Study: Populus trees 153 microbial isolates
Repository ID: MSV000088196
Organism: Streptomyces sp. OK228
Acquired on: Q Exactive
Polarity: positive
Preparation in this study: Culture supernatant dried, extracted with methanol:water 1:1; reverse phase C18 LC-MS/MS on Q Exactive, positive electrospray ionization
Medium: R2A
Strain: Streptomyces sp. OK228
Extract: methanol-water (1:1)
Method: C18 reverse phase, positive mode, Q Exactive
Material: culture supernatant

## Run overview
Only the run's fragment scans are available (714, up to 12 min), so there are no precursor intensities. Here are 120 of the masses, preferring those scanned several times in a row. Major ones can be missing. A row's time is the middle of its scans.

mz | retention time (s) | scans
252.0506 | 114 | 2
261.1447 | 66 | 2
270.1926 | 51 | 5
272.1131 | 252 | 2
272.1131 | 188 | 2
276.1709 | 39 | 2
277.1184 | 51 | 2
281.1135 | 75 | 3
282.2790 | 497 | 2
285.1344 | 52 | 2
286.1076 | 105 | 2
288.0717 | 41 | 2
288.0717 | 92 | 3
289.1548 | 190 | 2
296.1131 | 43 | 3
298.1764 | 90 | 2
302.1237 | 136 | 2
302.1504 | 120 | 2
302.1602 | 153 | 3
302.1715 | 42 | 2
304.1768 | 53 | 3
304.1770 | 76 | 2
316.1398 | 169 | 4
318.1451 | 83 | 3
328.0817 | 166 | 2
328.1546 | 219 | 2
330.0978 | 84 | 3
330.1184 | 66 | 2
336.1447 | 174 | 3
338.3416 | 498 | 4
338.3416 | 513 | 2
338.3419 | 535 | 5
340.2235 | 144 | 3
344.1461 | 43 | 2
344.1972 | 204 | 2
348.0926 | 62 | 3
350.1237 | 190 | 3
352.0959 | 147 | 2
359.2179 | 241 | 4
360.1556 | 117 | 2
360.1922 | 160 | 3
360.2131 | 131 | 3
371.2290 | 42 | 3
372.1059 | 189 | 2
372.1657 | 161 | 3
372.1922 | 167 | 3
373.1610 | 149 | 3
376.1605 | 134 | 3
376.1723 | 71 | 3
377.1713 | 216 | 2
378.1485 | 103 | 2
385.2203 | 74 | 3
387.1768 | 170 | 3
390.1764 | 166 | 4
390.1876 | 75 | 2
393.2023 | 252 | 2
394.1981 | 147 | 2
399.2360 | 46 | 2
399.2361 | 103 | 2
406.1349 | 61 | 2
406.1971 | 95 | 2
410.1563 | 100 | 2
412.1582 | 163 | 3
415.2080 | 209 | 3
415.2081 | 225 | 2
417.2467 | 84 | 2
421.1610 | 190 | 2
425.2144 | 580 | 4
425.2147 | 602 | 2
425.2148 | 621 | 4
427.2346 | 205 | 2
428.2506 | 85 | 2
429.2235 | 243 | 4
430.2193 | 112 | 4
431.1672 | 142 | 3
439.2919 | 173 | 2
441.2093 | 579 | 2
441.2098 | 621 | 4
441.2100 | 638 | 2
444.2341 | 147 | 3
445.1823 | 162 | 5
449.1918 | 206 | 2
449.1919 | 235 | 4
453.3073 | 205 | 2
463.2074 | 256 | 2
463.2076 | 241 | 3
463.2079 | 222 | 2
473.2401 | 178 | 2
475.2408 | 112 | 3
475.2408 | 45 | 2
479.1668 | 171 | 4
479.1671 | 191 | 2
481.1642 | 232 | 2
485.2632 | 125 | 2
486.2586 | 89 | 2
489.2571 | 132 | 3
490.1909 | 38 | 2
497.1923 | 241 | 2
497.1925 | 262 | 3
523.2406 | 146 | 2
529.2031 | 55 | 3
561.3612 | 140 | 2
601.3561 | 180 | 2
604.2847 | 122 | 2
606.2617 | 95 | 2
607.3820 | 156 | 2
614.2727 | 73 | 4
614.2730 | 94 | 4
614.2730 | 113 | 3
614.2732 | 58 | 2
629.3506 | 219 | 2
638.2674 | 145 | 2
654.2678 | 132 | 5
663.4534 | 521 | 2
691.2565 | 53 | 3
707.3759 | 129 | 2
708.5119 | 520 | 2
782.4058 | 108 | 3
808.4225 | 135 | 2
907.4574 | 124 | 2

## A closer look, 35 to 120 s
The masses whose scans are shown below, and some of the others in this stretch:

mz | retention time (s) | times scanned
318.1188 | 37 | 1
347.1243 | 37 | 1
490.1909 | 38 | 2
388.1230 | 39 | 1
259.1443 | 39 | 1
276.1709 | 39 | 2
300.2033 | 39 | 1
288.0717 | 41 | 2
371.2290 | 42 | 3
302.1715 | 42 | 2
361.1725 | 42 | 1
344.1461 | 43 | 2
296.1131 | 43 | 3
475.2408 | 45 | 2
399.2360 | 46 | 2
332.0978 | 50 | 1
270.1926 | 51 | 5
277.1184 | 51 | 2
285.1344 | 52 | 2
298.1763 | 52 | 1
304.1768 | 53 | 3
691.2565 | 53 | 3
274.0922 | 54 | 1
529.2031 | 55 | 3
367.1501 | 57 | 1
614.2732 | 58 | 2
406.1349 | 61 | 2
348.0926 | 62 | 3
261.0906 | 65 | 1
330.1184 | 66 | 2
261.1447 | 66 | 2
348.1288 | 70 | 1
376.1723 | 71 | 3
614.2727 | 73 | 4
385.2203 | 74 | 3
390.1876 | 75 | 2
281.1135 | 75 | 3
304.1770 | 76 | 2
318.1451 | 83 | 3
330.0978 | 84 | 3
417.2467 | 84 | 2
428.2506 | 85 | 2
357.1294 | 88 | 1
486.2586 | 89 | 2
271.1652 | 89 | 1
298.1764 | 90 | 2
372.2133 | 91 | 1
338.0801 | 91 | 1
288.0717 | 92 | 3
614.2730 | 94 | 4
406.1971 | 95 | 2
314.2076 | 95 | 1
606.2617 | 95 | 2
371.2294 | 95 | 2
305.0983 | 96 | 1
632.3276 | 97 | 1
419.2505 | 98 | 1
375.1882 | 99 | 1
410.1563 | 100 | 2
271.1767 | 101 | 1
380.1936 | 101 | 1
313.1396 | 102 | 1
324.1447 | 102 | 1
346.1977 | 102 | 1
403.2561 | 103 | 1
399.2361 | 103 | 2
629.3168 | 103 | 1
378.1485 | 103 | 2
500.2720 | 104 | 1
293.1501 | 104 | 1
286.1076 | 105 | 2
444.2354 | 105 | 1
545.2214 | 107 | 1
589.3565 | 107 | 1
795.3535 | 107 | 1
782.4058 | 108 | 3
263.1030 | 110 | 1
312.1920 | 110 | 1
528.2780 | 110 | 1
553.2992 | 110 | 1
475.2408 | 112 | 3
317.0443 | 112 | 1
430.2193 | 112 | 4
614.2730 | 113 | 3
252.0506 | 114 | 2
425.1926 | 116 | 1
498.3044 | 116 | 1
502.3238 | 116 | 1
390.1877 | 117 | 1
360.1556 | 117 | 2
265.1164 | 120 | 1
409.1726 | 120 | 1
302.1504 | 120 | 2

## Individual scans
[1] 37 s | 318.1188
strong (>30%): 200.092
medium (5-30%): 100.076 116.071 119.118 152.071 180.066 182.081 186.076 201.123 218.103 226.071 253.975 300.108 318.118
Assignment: Composition C13H20NO8+; not identified further. Confidence 0.99.

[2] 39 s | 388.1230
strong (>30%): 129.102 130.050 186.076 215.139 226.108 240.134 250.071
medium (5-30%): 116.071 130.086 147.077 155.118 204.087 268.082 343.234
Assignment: By mass alone: 155.118 C8H15N2O+, 130.086 C6H12NO2+, 130.050 C5H8NO3+, 129.102 C6H13N2O+, 116.071 C5H10NO2+. Formula: undetermined. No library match.

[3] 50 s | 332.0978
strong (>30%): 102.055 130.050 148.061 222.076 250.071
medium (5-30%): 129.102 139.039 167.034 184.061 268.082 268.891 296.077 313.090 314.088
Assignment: Fragments: 148.061 C5H10NO4+, 130.050 C5H8NO3+. Composition C13H18NO9+; not identified further. Confidence 1.00.

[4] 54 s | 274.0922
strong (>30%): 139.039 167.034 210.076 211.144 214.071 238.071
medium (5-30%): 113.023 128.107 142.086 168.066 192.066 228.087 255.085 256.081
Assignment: Composition C11H16NO7+; not identified further. Confidence 1.00. Likely class: Carboxylic acids and derivatives.

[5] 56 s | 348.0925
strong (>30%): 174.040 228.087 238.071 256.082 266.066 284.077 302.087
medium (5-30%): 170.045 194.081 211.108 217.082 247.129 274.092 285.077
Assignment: Ion formula probably C13H18NO10+. Confidence 0.82.

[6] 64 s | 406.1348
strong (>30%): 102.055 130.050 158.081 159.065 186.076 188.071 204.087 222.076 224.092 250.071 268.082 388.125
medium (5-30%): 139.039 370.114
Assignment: C16H24NO11+; most likely C16H23NO11 as [M+H]+. No structure assigned. Confidence 0.93. Likely class: Carboxylic acids and derivatives.

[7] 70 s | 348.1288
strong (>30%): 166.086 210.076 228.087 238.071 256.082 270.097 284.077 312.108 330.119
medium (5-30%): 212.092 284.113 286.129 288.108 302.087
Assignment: Fragment formulas: 330.119 C14H20NO8+, 210.076 C10H12NO4+. Composition C14H22NO9+; not identified further. Confidence 1.00.

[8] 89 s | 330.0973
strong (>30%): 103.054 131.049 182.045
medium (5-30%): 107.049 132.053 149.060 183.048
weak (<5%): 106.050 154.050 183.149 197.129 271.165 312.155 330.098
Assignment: Ion formula probably C17H16NO6+. Confidence 0.70.

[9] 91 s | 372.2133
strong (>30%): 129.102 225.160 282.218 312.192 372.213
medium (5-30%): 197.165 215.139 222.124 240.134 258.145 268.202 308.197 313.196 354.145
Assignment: Precursor loses C2H4O2 to 312.192, CH2O2 + H2O to 308.197. Fragments: 312.192 C15H26N3O4+, 282.218 C15H28N3O2+, 268.202 C14H26N3O2+, 240.134 C11H18N3O3+, 225.160 C12H21N2O2+, 129.102 C6H13N2O+. C17H30N3O6+; most likely C17H29N3O6 as [M+H]+. No structure assigned. Confidence 0.85.

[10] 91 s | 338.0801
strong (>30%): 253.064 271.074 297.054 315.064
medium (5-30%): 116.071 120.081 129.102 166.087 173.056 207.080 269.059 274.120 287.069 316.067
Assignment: By mass alone: 173.056 C6H9N2O4+, 129.102 C6H13N2O+, 120.081 C8H10N+, 116.071 C5H10NO2+. Commonly read as 120.081 (phenylalanine immonium), though other structures fit. Formula: undetermined. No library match.

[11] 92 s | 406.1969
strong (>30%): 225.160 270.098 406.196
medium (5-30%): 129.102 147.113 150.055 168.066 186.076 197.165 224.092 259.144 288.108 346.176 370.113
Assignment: Precursor loses C2H4O2 to 346.176. Ion formula probably C20H28N3O6+. This ion alone may not settle the call. Confidence 0.65.

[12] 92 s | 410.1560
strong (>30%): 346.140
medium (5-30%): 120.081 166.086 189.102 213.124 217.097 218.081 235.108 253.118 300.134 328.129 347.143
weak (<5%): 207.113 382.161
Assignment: Precursor loses CH2O2 + H2O to 346.140. Assigned product ions: 346.140 C17H20N3O5+, 253.118 C12H17N2O4+, 235.108 C12H15N2O3+, 213.124 C10H17N2O3+. Tentatively Asp-Phe-Glu, NC(CC(=O)O)C(=O)NC(Cc1ccccc1)C(=O)NC(CCC(=O)O)C(=O)O or a related isomer (C18H23N3O8, [M+H]+). Confidence 0.50.

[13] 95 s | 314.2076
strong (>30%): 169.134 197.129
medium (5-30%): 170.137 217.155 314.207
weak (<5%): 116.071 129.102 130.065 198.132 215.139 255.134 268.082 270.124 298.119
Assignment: Peaks explained: 197.129 C10H17N2O2+, 169.134 C9H17N2O+. [M+H]+ of C15H27N3O4; probably Pro-Val-Val, CC(C)C(NC(=O)C(NC(=O)C1CCCN1)C(C)C)C(=O)O or a near isomer. Confidence 0.79. Likely class: Polypeptides.

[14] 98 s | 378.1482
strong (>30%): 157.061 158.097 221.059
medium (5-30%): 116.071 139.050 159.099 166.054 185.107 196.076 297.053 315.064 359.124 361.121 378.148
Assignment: Peaks explained: 185.107 C12H13N2+, 158.097 C11H12N+, 157.061 C6H9N2O3+. C18H24N3O4S+; most likely C18H23N3O4S as [M+H]+. No structure assigned. Confidence 0.86.
Ranked candidates for C18H23N3O4S [M+H]+:
  CC1NC(C(=O)NC(CC[S+](C)[O-])C(=O)O)Cc2c1[nH]c1ccccc21 (in silico), p=10%
  something else, p=90%

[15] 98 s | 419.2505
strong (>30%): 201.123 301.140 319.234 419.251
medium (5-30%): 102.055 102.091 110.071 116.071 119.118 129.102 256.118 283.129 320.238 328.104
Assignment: Assigned ions: 319.234 C14H31N4O4+, 301.140 C13H21N2O6+, 201.123 C9H17N2O3+. [M+H]+ of C18H34N4O7; best candidate, uncertain: bisucaberin B, NCCCCCN(O)C(=O)CCC(=O)NCCCCCN(O)C(=O)CCC(=O)O. Confidence 0.58. Likely class: Fatty Acyls.
Ranked candidates for C18H34N4O7 [M+H]+:
  bisucaberin B, NCCCCCN(O)C(=O)CCC(=O)NCCCCCN(O)C(=O)CCC(=O)O, p=58%
  something else, p=42%

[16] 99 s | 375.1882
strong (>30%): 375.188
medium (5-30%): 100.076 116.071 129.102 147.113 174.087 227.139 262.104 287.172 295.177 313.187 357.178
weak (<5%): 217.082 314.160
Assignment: Precursor loses H2O to 357.178. Ion formula probably C15H27N4O7+. Confidence 0.64.

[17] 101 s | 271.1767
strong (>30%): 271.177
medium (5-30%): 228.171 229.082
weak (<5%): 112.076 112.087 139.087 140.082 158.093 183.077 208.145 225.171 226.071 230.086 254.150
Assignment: Precursor loses NH3 to 254.150, HNCO to 228.171, CH2O2 to 225.171. By mass alone: 158.093 C6H12N3O2+, 139.087 C7H11N2O+, 112.087 C5H10N3+, 112.076 C6H10NO+. Formula: undetermined. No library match.

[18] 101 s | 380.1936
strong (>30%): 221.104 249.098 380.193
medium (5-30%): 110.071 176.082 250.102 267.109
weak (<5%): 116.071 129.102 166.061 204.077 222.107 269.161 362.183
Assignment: C17H26N5O5+; most likely C17H25N5O5 as [M+H]+. No structure assigned. Confidence 0.87. Likely class: Polypeptides.

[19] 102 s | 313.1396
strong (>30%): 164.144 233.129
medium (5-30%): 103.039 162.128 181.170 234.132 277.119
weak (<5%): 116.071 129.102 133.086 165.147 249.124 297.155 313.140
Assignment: Precursor loses 2 H2O to 277.119. Ion formula probably C14H21N2O6+. This ion alone may not settle the call. Confidence 0.66.

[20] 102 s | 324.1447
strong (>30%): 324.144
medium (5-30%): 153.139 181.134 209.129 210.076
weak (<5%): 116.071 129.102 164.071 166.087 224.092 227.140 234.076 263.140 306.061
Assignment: Ion formula probably C16H22NO6+. This ion alone may not settle the call.

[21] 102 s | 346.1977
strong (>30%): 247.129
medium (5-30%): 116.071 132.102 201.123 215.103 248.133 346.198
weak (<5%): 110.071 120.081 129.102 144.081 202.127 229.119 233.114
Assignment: Peaks explained: 247.129 C10H19N2O5+, 215.103 C9H15N2O4+, 201.123 C9H17N2O3+, 132.102 C6H14NO2+, 116.071 C5H10NO2+. Tentatively Ile-Asp-Val, CCC(C)C(N)C(=O)NC(CC(=O)O)C(=O)NC(C(=O)O)C(C)C or a related isomer (C15H27N3O6, [M+H]+). Confidence 0.51. Likely class: Polypeptides.

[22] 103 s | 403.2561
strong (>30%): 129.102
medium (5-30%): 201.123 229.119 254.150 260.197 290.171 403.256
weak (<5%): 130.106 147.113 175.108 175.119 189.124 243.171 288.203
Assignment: Assigned ions: 260.197 C12H26N3O3+, 254.150 C12H20N3O3+, 201.123 C9H17N2O3+, 129.102 C6H13N2O+. C18H35N4O6+; most likely C18H34N4O6 as [M+H]+. No structure assigned. Confidence 0.80.

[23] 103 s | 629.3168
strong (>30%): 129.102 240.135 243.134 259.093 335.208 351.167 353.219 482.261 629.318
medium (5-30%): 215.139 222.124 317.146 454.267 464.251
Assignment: C27H45N6O11+; most likely C27H44N6O11 as [M+H]+. No structure assigned. Confidence 0.83.

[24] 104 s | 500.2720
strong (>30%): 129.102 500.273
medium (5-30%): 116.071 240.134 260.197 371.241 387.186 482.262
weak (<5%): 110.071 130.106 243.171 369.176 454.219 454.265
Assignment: Fragments: 482.262 C22H36N5O7+, 387.186 C16H27N4O7+, 260.197 C12H26N3O3+, 240.134 C11H18N3O3+, 129.102 C6H13N2O+, 116.071 C5H10NO2+. Ion formula probably C22H38N5O8+. Confidence 0.53.

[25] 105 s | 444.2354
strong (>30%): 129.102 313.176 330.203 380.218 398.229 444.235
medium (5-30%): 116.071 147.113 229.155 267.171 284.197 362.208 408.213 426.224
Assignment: Precursor loses H2O to 426.224, 2 H2O to 408.213, CH2O2 to 398.229, CH2O2 + H2O to 380.218. C20H34N3O8+; most likely C20H33N3O8 as [M+H]+. No structure assigned. Confidence 0.89.

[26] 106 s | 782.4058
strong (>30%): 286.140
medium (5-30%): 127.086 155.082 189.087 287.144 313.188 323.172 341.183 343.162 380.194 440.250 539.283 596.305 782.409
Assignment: By mass alone: 155.082 C7H11N2O2+. Formula: undetermined. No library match.

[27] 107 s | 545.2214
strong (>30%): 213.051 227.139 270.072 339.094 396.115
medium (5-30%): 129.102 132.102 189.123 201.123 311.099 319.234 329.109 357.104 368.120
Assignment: Fragments: 396.115 C15H18N5O8+, 270.072 C10H12N3O6+, 227.139 C11H19N2O3+. C21H33N6O11+; most likely C21H32N6O11 as [M+H]+. No structure assigned. Confidence 0.81.

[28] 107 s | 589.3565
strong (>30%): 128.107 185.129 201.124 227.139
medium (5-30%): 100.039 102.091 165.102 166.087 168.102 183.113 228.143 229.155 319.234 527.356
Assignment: Ion formula probably C26H49N6O9+. Confidence 0.65.

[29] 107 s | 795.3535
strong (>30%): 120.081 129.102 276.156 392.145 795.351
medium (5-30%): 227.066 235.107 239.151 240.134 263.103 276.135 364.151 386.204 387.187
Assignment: C34H51N8O14+; most likely C34H50N8O14 as [M+H]+. No structure assigned. Confidence 0.98.

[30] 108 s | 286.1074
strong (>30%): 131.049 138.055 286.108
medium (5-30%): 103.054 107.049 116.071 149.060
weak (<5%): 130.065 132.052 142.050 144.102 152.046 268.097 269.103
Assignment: C16H16NO4+; most likely C16H15NO4 as [M+H]+. No structure assigned. Confidence 0.83.

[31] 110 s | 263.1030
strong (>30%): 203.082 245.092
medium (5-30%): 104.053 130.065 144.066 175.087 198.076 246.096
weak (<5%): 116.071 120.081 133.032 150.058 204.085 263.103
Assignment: Precursor loses H2O to 245.092, C2H4O2 to 203.082. Tentatively O=C(O)CC1NC(=O)C(Cc2ccccc2)NC1=O or a related isomer (C13H14N2O4, [M+H]+). Confidence 0.64. Likely class: Carboxylic acids and derivatives.

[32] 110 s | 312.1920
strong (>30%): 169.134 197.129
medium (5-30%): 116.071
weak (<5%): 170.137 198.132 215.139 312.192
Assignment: Tentatively Pro-Val-Pro, CC(C)C(NC(=O)C1CCCN1)C(=O)N1CCCC1C(=O)O or a related isomer (C15H25N3O4, [M+H]+). Confidence 0.52. Likely class: Carboxylic acids and derivatives.
Ranked candidates for C15H25N3O4 [M+H]+:
  Pro-Val-Pro, CC(C)C(NC(=O)C1CCCN1)C(=O)N1CCCC1C(=O)O, p=30%
  Val-pro-pro, CC(C)C(N)C(=O)N1CCCC1C(=O)N1CCCC1C(=O)O, p=11%
  something else, p=59%

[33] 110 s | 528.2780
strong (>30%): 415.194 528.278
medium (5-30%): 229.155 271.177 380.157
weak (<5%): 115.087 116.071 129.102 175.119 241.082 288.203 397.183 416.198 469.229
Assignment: C22H38N7O8+; most likely C22H37N7O8 as [M+H]+. No structure assigned. Confidence 0.78.

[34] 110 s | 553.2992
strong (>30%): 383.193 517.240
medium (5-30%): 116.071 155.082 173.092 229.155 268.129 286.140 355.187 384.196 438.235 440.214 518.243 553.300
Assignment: Fragment formulas: 440.214 C19H30N5O7+, 383.193 C17H27N4O6+, 286.140 C12H20N3O5+. C25H41N6O8+; most likely C25H40N6O8 as [M+H]+. No structure assigned. Confidence 0.97. Likely class: Polypeptides.

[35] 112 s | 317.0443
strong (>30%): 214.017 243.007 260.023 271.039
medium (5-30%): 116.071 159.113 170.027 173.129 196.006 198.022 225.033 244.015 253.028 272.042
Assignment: Precursor loses CH2O2 to 271.039, CH2O2 + H2O to 253.028. C11H13N2O7S+; most likely C11H12N2O7S as [M+H]+. No structure assigned. Confidence 0.90. Likely class: Carboxylic acids and derivatives.

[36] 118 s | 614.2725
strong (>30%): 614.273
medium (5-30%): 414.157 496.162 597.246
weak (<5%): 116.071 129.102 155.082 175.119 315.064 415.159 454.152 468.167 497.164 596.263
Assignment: Precursor loses NH3 to 597.246, H2O to 596.263. By mass alone: 155.082 C7H11N2O2+, 129.102 C6H13N2O+, 116.071 C5H10NO2+. Formula candidates: C30H35F3N7O4+, score 0.45; C29H37FN7O7+, score 0.45; C32H36N7O6+, score 0.11. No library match.

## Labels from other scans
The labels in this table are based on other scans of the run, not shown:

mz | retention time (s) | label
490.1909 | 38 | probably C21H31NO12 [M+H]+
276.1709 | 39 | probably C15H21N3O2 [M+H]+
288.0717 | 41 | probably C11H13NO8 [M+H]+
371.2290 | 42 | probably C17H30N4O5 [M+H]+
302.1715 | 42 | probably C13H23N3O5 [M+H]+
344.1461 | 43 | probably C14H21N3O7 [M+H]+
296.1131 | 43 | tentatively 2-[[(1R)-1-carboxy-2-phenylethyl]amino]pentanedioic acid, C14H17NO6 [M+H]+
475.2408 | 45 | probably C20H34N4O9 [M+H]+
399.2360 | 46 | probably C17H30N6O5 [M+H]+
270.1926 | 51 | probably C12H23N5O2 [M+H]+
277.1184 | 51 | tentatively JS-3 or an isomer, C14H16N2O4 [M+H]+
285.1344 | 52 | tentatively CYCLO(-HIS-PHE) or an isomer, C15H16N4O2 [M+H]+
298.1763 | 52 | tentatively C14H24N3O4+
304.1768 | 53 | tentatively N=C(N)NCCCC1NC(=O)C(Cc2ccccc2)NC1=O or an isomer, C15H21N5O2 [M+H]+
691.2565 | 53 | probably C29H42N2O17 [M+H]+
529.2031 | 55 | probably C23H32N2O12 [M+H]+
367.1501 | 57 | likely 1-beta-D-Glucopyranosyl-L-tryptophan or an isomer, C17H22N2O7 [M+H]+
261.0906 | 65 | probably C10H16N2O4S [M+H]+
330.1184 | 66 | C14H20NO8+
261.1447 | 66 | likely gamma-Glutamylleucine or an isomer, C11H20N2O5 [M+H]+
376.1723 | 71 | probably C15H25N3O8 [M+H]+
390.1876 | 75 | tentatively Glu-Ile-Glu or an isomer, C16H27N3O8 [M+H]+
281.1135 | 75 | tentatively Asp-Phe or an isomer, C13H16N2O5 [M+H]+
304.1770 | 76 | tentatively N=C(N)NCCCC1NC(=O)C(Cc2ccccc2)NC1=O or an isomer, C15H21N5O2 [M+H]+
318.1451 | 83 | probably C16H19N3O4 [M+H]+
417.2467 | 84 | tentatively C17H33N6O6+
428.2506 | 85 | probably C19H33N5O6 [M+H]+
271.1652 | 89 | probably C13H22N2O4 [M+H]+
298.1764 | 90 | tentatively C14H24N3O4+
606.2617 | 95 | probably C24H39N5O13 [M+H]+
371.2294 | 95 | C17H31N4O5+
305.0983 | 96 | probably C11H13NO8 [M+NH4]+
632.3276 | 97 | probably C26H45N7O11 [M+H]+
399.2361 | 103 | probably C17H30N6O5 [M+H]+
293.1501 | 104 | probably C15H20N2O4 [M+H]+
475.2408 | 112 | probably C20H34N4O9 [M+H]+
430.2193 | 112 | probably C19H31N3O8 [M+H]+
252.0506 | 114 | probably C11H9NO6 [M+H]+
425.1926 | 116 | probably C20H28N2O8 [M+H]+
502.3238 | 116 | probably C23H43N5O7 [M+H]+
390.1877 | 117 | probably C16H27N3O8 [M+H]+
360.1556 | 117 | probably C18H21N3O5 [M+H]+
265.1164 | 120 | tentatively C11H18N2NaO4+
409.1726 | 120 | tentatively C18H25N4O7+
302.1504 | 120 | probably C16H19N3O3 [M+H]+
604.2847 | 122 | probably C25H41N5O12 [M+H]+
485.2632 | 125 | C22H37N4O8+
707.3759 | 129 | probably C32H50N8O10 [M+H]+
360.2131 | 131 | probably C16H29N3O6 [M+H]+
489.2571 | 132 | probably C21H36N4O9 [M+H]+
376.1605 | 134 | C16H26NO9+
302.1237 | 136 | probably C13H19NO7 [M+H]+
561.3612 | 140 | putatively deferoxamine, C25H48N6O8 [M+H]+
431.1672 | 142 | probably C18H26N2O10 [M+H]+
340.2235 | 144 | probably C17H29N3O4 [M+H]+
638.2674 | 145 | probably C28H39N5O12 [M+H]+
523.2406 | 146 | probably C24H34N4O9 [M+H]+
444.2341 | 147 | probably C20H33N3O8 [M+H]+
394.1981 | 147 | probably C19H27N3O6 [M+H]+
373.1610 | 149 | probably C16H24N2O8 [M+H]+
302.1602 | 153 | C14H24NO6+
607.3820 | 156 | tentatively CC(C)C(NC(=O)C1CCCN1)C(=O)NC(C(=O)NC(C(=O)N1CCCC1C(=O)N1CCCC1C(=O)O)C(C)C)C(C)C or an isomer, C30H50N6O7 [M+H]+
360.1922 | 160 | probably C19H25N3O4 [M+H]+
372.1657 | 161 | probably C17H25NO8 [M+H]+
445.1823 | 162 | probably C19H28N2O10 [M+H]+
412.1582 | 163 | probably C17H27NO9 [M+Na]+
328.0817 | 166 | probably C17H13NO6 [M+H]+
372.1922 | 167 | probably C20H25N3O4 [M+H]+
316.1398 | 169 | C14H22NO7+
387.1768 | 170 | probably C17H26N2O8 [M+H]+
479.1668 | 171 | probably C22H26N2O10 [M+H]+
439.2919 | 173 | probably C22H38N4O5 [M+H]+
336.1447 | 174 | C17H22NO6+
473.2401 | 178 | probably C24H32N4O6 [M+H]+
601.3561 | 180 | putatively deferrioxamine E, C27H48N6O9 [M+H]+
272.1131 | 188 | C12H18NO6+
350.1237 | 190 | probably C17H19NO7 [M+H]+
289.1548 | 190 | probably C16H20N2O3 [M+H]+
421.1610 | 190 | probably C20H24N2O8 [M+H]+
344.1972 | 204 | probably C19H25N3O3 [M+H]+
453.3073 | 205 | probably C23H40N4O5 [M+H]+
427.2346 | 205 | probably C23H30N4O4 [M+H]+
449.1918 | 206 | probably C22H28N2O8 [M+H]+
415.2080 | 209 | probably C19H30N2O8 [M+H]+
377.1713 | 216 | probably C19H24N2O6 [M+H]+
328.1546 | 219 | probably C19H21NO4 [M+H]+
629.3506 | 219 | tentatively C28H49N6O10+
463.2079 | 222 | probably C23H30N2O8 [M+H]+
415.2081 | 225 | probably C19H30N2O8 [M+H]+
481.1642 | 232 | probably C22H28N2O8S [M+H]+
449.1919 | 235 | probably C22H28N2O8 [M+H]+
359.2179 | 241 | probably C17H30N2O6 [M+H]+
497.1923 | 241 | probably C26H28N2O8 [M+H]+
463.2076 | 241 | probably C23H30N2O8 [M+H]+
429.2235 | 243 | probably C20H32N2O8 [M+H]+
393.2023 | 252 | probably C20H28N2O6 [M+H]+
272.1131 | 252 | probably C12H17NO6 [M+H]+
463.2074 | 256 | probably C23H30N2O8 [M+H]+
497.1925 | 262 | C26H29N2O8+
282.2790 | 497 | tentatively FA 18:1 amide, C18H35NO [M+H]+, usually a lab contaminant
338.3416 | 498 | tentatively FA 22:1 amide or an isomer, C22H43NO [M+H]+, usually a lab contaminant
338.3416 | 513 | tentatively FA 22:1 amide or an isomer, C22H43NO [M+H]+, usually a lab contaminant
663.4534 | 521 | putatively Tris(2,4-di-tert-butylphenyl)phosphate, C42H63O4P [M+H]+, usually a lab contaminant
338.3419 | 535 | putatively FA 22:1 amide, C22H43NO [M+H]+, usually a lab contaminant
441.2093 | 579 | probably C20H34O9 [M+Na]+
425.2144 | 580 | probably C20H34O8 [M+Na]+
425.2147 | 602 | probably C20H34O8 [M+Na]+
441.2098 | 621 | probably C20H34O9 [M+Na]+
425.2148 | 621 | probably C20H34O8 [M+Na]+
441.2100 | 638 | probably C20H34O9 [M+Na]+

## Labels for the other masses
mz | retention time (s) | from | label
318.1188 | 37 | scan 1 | C13H20NO8+
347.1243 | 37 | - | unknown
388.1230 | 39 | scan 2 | unknown
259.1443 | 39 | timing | probably [M+H-NH3]+ of the molecule that gives 276.1709 (C15H21N3O2)
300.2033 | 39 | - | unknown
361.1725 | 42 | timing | probably [M+NH4]+ of the molecule that gives 344.1461 (C14H21N3O7)
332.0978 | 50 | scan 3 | C13H18NO9+
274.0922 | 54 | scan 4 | C11H16NO7+
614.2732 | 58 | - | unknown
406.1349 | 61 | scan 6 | probably C16H23NO11 [M+H]+
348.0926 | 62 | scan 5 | tentatively C13H18NO10+
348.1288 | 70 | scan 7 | C14H22NO9+
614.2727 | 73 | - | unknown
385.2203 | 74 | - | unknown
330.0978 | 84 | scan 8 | tentatively C17H16NO6+
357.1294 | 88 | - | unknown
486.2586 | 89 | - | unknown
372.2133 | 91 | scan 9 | probably C17H29N3O6 [M+H]+
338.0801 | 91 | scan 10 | unknown
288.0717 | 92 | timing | probably [M+H]+ of the molecule that gives 305.0983 (C11H13NO8)
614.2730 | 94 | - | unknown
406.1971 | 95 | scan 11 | tentatively C20H28N3O6+
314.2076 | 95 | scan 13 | likely Pro-Val-Val or an isomer, C15H27N3O4 [M+H]+
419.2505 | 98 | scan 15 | tentatively bisucaberin B, C18H34N4O7 [M+H]+
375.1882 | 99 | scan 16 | tentatively C15H27N4O7+
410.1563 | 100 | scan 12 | tentatively Asp-Phe-Glu or an isomer, C18H23N3O8 [M+H]+
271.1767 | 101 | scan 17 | unknown
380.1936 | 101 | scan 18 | probably C17H25N5O5 [M+H]+
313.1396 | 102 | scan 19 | tentatively C14H21N2O6+
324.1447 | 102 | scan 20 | tentatively C16H22NO6+
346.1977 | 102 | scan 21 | tentatively Ile-Asp-Val or an isomer, C15H27N3O6 [M+H]+
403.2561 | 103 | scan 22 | probably C18H34N4O6 [M+H]+
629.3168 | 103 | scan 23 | probably C27H44N6O11 [M+H]+
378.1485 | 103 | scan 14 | probably C18H23N3O4S [M+H]+
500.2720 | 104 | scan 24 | tentatively C22H38N5O8+
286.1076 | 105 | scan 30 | probably C16H15NO4 [M+H]+
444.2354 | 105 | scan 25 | probably C20H33N3O8 [M+H]+
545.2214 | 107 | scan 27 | probably C21H32N6O11 [M+H]+
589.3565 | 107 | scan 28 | tentatively C26H49N6O9+
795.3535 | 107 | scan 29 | probably C34H50N8O14 [M+H]+
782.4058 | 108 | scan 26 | unknown
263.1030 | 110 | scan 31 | tentatively O=C(O)CC1NC(=O)C(Cc2ccccc2)NC1=O or an isomer, C13H14N2O4 [M+H]+
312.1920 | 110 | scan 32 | tentatively Pro-Val-Pro or an isomer, C15H25N3O4 [M+H]+
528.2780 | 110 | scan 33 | probably C22H37N7O8 [M+H]+
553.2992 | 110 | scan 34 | probably C25H40N6O8 [M+H]+
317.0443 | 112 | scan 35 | probably C11H12N2O7S [M+H]+
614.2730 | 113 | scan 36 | unknown
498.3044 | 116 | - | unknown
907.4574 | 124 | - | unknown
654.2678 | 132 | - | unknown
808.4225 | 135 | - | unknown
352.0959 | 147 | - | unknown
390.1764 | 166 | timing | probably [M+H]+ of the molecule that gives 412.1582 (C17H27NO9)
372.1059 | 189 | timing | probably [M+Na]+ of the molecule that gives 350.1237 (C17H19NO7)
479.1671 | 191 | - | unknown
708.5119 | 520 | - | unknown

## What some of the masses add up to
- At 39 s, 2 masses probably come from one molecule, C15H21N3O2: 276.1709 [M+H]+ and 259.1443 [M+H-NH3]+.
- At 43 s, 2 masses probably come from one molecule, C14H21N3O7: 344.1461 [M+H]+ and 361.1725 [M+NH4]+.
- At 96 s, 2 masses probably come from one molecule, C11H13NO8: 305.0983 [M+NH4]+ and 288.0717 [M+H]+.
- At 163 s, 2 masses probably come from one molecule, C17H27NO9: 412.1582 [M+Na]+ and 390.1764 [M+H]+.
- At 190 s, 2 masses probably come from one molecule, C17H19NO7: 350.1237 [M+H]+ and 372.1059 [M+Na]+.